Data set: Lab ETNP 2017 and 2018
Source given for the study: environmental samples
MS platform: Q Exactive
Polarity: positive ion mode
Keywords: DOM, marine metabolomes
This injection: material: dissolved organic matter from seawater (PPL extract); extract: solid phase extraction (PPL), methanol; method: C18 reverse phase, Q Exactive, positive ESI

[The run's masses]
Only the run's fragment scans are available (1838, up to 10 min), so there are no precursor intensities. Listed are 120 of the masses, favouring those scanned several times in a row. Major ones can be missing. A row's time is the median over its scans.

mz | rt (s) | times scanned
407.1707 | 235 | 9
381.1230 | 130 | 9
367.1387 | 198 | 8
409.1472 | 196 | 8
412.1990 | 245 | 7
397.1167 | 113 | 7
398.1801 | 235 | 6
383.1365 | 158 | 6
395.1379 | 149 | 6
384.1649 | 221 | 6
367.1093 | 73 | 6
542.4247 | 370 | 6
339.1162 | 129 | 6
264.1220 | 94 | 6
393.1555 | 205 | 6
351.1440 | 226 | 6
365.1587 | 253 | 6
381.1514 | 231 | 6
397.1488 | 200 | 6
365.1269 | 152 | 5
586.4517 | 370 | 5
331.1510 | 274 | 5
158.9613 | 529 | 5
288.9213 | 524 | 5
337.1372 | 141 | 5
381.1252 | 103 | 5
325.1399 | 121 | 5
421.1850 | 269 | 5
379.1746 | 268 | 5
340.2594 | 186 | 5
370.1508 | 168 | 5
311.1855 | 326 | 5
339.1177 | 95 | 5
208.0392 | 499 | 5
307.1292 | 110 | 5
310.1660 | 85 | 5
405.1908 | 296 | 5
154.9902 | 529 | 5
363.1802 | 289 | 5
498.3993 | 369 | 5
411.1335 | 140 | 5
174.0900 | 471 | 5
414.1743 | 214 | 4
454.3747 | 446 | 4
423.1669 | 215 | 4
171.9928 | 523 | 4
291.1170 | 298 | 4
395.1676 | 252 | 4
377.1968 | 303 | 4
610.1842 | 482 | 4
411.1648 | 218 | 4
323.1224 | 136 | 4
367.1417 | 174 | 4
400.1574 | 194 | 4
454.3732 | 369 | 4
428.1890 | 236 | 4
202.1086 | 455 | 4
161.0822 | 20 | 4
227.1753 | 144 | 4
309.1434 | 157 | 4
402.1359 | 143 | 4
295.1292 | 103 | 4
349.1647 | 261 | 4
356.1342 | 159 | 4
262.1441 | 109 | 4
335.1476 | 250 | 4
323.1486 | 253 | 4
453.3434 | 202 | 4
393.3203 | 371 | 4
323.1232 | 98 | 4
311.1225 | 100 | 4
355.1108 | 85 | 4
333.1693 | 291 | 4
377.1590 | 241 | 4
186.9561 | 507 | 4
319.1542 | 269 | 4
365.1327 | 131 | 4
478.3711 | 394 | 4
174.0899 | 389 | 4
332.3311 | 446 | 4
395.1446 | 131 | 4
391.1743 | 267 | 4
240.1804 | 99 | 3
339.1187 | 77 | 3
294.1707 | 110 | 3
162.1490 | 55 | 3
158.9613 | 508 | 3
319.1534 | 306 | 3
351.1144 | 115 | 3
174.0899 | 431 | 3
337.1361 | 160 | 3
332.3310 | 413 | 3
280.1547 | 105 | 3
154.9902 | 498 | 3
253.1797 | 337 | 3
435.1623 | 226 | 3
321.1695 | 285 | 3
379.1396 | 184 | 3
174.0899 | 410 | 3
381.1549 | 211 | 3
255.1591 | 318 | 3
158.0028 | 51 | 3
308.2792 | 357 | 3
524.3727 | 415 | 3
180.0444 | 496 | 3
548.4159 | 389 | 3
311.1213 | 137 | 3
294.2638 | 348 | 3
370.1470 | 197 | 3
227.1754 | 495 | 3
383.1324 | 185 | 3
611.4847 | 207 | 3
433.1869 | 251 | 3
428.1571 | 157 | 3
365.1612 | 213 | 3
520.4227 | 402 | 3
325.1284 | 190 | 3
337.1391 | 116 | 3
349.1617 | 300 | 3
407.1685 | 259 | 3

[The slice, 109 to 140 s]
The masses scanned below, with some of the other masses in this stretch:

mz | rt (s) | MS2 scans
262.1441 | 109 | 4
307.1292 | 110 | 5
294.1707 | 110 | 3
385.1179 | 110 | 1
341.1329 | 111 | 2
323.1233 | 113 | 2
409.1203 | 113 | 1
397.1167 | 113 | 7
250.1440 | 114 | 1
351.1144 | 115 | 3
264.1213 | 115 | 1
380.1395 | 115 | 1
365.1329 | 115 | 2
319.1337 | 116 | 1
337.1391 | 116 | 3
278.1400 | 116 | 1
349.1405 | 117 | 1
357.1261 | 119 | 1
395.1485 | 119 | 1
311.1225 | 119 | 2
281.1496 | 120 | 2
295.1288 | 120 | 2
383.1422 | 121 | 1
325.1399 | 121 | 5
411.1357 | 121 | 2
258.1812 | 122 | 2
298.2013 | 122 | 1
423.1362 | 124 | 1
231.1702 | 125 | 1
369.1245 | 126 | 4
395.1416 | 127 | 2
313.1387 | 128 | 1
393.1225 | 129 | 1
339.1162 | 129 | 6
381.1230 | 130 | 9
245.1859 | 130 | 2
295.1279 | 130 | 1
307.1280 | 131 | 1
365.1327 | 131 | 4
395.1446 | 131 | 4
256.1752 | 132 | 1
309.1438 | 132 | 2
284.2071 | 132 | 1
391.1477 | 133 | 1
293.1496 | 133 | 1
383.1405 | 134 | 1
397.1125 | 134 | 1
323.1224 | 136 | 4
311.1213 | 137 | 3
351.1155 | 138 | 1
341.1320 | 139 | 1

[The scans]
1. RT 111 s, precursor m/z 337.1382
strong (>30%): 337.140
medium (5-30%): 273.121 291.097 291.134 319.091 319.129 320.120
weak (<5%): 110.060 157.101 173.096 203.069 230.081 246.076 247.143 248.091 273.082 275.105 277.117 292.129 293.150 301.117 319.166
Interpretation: Best ion formula, uncertain: C16H21N2O6+.
Peaks: 110.060 C6H8NO+; 157.101 C12H13+; 173.096 C12H13O+; 203.069 C12H11O3+; 230.081 C13H12NO3+; 246.076 C13H12NO4+; 247.143 C14H19N2O2+; 273.121 C12H19NO6+•; 291.097 C14H15N2O5+; 291.134 C15H19N2O4+; 293.150 C15H21N2O4+; 301.117 C16H17N2O4+; 319.129 C16H19N2O5+; 337.140 C16H21N2O6+ precursor

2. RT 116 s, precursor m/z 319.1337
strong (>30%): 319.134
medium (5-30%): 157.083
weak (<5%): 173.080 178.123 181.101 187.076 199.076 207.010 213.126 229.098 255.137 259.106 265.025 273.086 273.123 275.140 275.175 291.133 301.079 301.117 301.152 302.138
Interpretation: No confident formula. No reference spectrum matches.

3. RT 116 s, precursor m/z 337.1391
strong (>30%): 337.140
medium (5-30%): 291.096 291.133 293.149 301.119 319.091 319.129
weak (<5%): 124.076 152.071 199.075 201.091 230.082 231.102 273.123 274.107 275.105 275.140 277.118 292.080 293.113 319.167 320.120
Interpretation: Best ion formula, uncertain: C16H21N2O6+.
Peaks: 124.076 C7H10NO+; 152.071 C8H10NO2+; 199.075 C13H11O2+; 201.091 C13H13O2+; 230.082 C13H12NO3+; 231.102 C14H15O3+; 273.123 C15H17N2O3+; 274.107 C15H16NO4+; 275.140 C15H19N2O3+; 277.118 C14H17N2O4+; 291.133 C15H19N2O4+; 293.113 C14H17N2O5+; 293.149 C15H21N2O4+; 301.119 C16H17N2O4+; 319.129 C16H19N2O5+; 337.140 C16H21N2O6+ precursor

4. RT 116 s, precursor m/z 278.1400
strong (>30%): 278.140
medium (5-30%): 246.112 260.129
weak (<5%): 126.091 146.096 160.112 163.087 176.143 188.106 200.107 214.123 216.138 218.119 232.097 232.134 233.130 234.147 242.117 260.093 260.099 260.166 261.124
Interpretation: Likely formula C15H19NO4 ([M+H]+, ion C15H20NO4+).
Peaks: 126.091 C7H12NO+; 146.096 C10H12N+; 160.112 C11H14N+; 176.143 C12H18N+; 188.106 C12H14NO+; 200.107 C13H14NO+; 214.123 C14H16NO+; 216.138 C14H18NO+; 232.097 C13H14NO3+; 232.134 C14H18NO2+; 242.117 C15H16NO2+; 246.112 C14H16NO3+; 260.129 C15H18NO3+; 278.140 C15H20NO4+ precursor

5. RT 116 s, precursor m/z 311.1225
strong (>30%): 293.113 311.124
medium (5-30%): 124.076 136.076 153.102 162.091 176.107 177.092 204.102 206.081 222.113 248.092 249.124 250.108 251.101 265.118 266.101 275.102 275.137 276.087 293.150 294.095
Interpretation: Likely formula C14H18N2O6 ([M+H]+, ion C14H19N2O6+). A better scan would help confirm this.
Peaks: 124.076 C7H10NO+; 136.076 C8H10NO+; 153.102 C8H13N2O+; 162.091 C10H12NO+; 176.107 C11H14NO+; 177.092 C11H13O2+; 204.102 C12H14NO2+; 206.081 C11H12NO3+; 222.113 C12H16NO3+; 248.092 C13H14NO4+; 249.124 C13H17N2O3+; 250.108 C13H16NO4+; 265.118 C13H17N2O4+; 275.102 C14H15N2O4+; 276.087 C14H14NO5+; 293.113 C14H17N2O5+; 311.124 C14H19N2O6+ precursor
Chance of each structure for C14H18N2O6 [M+H]+: NC(=O)CCC(NC(Cc1ccc(O)cc1)C(=O)O)C(=O)O (13%); something else (87%)

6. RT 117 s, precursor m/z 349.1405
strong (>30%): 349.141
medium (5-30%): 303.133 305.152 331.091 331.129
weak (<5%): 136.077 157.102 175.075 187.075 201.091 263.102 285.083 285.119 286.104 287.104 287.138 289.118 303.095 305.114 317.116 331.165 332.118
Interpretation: Best ion formula, uncertain: C17H21N2O6+. A better scan would help confirm this.
Peaks: 136.077 C8H10NO+; 157.102 C12H13+; 175.075 C11H11O2+; 187.075 C12H11O2+; 201.091 C13H13O2+; 263.102 C13H15N2O4+; 287.104 C15H15N2O4+; 287.138 C16H19N2O3+; 289.118 C15H17N2O4+; 303.133 C16H19N2O4+; 305.114 C15H17N2O5+; 331.129 C17H19N2O5+; 349.141 C17H21N2O6+ precursor

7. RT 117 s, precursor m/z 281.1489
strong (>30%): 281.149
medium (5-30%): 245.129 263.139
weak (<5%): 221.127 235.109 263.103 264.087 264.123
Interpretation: Composition C14H21N2O4+; not identified further.
Peaks: 245.129 C14H17N2O2+; 263.139 C14H19N2O3+; 264.123 C14H18NO4+; 281.149 C14H21N2O4+ precursor
Chance of each structure for C14H20N2O4 [M+H]+: NCCCC(NC(Cc1ccccc1)C(=O)O)C(=O)O (16%); 2,5-bis(propylamino)terephthalic acid, CCCNc1cc(C(=O)O)c(NCCC)cc1C(=O)O (9%); something else (75%)

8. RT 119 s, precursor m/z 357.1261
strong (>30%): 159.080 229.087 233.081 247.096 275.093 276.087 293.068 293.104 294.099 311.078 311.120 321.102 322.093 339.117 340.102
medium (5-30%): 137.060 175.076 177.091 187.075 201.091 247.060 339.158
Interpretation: Best ion formula, uncertain: C19H21N2O3S+.
Peaks: 137.060 C8H9O2+; 159.080 C11H11O+; 175.076 C11H11O2+; 177.091 C11H13O2+; 187.075 C12H11O2+; 201.091 C13H13O2+; 229.087 C14H13O3+; 293.104 C18H15NO3+•; 294.099 C17H14N2O3+•; 311.120 C18H19N2OS+; 339.117 C19H19N2O2S+

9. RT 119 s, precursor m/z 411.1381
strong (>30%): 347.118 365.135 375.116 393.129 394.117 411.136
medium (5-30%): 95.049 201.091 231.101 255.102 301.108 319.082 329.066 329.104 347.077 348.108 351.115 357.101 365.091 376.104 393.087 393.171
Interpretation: Neutral losses: 2 H2O to 375.116. Fragments with one fitting formula: 95.049 C6H7O+. No confident formula. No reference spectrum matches.

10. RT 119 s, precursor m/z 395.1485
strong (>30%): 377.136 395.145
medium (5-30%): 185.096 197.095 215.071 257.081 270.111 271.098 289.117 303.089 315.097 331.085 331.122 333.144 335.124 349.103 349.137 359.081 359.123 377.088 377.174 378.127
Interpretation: No confident formula. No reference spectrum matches.

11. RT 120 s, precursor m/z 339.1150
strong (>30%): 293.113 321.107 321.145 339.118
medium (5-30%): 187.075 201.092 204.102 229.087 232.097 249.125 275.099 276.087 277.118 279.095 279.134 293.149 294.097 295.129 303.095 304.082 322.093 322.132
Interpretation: Neutral losses: 2 H2O to 303.095, C2H4O2 to 279.095, CH2O2 + H2O to 275.099. No confident formula. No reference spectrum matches.

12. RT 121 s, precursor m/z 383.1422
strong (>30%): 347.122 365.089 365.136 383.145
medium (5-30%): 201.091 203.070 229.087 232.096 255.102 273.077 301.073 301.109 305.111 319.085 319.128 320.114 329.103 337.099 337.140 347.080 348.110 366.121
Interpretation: Neutral losses: 2 H2O to 347.122. No confident formula. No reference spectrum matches.

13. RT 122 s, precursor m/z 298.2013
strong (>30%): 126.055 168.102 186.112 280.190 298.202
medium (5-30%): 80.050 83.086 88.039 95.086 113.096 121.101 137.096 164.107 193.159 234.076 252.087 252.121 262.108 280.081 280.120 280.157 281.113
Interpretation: Composition C16H28NO4+; not identified further.
Peaks: 80.050 C5H6N+; 83.086 C6H11+; 88.039 C3H6NO2+; 95.086 C7H11+; 113.096 C7H13O+; 121.101 C9H13+; 126.055 C6H8NO2+; 137.096 C9H13O+; 164.107 C10H14NO+; 168.102 C9H14NO2+; 186.112 C9H16NO3+; 193.159 C13H21O+; 280.190 C16H26NO3+; 298.202 C16H28NO4+ precursor

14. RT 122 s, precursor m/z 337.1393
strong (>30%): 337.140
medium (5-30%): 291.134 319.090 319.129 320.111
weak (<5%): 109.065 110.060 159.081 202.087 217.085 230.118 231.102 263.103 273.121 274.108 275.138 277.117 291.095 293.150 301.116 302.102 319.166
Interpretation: Best ion formula, uncertain: C16H21N2O6+.
Peaks: 109.065 C7H9O+; 110.060 C6H8NO+; 159.081 C11H11O+; 202.087 C12H12NO2+; 217.085 C13H13O3+; 230.118 C14H16NO2+; 231.102 C14H15O3+; 263.103 C13H15N2O4+; 273.121 C12H19NO6+•; 274.108 C15H16NO4+; 275.138 C15H19N2O3+; 277.117 C14H17N2O4+; 291.134 C15H19N2O4+; 293.150 C15H21N2O4+; 302.102 C16H16NO5+; 319.129 C16H19N2O5+; 337.140 C16H21N2O6+ precursor

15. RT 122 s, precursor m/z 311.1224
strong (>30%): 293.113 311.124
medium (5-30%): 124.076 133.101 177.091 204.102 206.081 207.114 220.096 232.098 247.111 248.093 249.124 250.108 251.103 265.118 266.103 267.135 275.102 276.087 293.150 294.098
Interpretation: Likely formula C14H18N2O6 ([M+H]+, ion C14H19N2O6+).
Peaks: 124.076 C7H10NO+; 133.101 C10H13+; 177.091 C11H13O2+; 204.102 C12H14NO2+; 206.081 C11H12NO3+; 220.096 C12H14NO3+; 232.098 C13H14NO3+; 249.124 C13H17N2O3+; 250.108 C13H16NO4+; 251.103 C12H15N2O4+; 265.118 C13H17N2O4+; 266.103 C13H16NO5+; 275.102 C14H15N2O4+; 276.087 C14H14NO5+; 293.113 C14H17N2O5+; 294.098 C14H16NO6+; 311.124 C14H19N2O6+ precursor

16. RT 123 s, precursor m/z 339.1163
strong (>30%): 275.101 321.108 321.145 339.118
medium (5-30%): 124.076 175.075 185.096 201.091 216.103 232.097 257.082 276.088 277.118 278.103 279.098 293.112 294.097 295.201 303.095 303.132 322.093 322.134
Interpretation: Likely formula C15H18N2O7 ([M+H]+, ion C15H19N2O7+).
Peaks: 124.076 C7H10NO+; 175.075 C11H11O2+; 185.096 C13H13O+; 201.091 C13H13O2+; 216.103 C13H14NO2+; 232.097 C13H14NO3+; 275.101 C11H17NO7+•; 276.088 C14H14NO5+; 277.118 C14H17N2O4+; 278.103 C14H16NO5+; 279.098 C13H15N2O5+; 293.112 C14H17N2O5+; 294.097 C14H16NO6+; 321.108 C15H17N2O6+; 322.093 C15H16NO7+; 339.118 C15H19N2O7+ precursor

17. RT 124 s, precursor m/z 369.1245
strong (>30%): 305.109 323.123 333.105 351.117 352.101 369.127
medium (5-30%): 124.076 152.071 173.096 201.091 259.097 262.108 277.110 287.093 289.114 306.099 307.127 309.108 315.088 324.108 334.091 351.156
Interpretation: Neutral losses: CH2O2 + H2O to 305.109. Fragments with one fitting formula: 152.071 C8H10NO2+, 124.076 C7H10NO+. No confident formula. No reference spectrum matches.

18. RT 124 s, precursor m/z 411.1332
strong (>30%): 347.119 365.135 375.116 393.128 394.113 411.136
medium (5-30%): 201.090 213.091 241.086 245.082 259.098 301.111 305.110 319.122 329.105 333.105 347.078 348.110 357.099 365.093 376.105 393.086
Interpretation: Neutral losses: C2H6O to 365.093. No confident formula. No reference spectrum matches.

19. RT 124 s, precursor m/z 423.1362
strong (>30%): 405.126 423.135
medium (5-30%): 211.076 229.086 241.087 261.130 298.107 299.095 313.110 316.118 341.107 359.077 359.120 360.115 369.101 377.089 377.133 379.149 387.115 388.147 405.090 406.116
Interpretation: Neutral losses: H2O to 405.126, 2 H2O to 387.115, CH2O2 + H2O to 359.120. Candidate ion formulas, none certain: C23H23N2O4S+ 0.23. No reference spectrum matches.

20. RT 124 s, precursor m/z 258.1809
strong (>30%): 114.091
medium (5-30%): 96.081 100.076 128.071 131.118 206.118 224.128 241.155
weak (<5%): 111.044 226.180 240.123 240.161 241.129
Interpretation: Likely formula C12H23N3O3 ([M+H]+, ion C12H24N3O3+). Likely class: Fatty Acyls.
Peaks: 96.081 C6H10N+; 100.076 C5H10NO+; 111.044 C6H7O2+; 114.091 C6H12NO+; 128.071 C6H10NO2+; 131.118 C6H15N2O+; 241.155 C12H21N2O3+
Chance of each structure for C12H23N3O3 [M+H]+: NC(=O)CCCCCNC(=O)CCCCC(N)=O (in silico) (18%); something else (82%)

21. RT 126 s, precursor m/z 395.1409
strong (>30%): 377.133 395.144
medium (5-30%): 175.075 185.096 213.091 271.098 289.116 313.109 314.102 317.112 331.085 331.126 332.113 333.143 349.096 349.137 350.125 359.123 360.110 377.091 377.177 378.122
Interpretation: Neutral losses: CH2O2 + H2O to 331.126. No confident formula. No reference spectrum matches.

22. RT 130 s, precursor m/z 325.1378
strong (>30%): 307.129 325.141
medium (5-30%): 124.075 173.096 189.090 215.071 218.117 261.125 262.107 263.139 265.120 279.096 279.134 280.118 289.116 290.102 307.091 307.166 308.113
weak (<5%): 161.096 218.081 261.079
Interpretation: Composition C15H21N2O6+; not identified further.
Peaks: 124.075 C7H10NO+; 161.096 C11H13O+; 173.096 C12H13O+; 189.090 C12H13O2+; 215.071 C13H11O3+; 218.081 C12H12NO3+; 218.117 C13H16NO2+; 262.107 C14H16NO4+; 263.139 C14H19N2O3+; 279.134 C14H19N2O4+; 280.118 C14H18NO5+; 290.102 C15H16NO5+; 307.129 C15H19N2O5+; 308.113 C15H18NO6+; 325.141 C15H21N2O6+ precursor

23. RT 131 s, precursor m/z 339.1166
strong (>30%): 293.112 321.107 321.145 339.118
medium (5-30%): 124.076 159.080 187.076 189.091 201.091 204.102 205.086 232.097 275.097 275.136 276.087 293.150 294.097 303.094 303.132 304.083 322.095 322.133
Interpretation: Likely formula C15H18N2O7 ([M+H]+, ion C15H19N2O7+).
Peaks: 124.076 C7H10NO+; 159.080 C11H11O+; 187.076 C12H11O2+; 189.091 C12H13O2+; 201.091 C13H13O2+; 204.102 C12H14NO2+; 205.086 C12H13O3+; 232.097 C13H14NO3+; 276.087 C14H14NO5+; 293.112 C14H17N2O5+; 294.097 C14H16NO6+; 304.083 C15H14NO6+; 321.107 C15H17N2O6+; 339.118 C15H19N2O7+ precursor

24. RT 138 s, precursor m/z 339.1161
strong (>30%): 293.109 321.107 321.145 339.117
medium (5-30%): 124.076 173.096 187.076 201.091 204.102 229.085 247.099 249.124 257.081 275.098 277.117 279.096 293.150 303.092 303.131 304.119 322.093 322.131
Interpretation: Neutral losses: H2O to 321.107, C2H4O2 to 279.096. Fragments with one fitting formula: 124.076 C7H10NO+. No confident formula. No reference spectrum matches.

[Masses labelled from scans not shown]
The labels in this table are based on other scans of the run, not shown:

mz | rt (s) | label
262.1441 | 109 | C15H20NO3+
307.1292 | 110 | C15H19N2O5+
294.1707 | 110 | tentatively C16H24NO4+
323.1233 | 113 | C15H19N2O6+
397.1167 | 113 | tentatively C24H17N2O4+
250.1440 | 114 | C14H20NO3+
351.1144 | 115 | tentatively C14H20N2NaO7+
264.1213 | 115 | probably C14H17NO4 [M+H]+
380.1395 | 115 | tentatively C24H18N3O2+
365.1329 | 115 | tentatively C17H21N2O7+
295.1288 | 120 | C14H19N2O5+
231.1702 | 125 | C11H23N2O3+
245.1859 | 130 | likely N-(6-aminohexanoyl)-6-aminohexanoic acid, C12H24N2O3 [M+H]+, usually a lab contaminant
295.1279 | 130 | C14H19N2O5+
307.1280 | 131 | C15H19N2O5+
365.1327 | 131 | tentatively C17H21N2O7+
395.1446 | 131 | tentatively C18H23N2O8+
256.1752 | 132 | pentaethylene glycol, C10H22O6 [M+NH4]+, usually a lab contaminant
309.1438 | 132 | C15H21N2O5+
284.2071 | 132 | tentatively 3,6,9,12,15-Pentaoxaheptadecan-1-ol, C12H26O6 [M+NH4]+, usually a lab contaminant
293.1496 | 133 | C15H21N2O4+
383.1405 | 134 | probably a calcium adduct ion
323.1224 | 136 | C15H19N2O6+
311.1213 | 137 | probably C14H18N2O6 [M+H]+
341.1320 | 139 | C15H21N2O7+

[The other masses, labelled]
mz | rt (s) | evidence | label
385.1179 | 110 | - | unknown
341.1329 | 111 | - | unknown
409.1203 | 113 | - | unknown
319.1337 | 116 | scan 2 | unknown
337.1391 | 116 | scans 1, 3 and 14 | tentatively C16H21N2O6+
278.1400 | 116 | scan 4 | probably C15H19NO4 [M+H]+
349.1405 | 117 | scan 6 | tentatively C17H21N2O6+
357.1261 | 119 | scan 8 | tentatively C19H21N2O3S+
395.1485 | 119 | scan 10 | unknown
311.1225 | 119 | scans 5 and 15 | probably C14H18N2O6 [M+H]+
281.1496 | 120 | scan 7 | C14H21N2O4+
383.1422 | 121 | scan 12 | unknown
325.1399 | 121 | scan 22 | C15H21N2O6+
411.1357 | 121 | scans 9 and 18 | unknown
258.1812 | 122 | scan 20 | probably C12H23N3O3 [M+H]+
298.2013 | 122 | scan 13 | C16H28NO4+
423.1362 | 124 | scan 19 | unknown
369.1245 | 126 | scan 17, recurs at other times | unknown (perhaps background, or a peak's tail)
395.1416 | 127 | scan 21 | unknown
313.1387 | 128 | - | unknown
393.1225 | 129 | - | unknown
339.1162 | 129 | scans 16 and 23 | probably C15H18N2O7 [M+H]+
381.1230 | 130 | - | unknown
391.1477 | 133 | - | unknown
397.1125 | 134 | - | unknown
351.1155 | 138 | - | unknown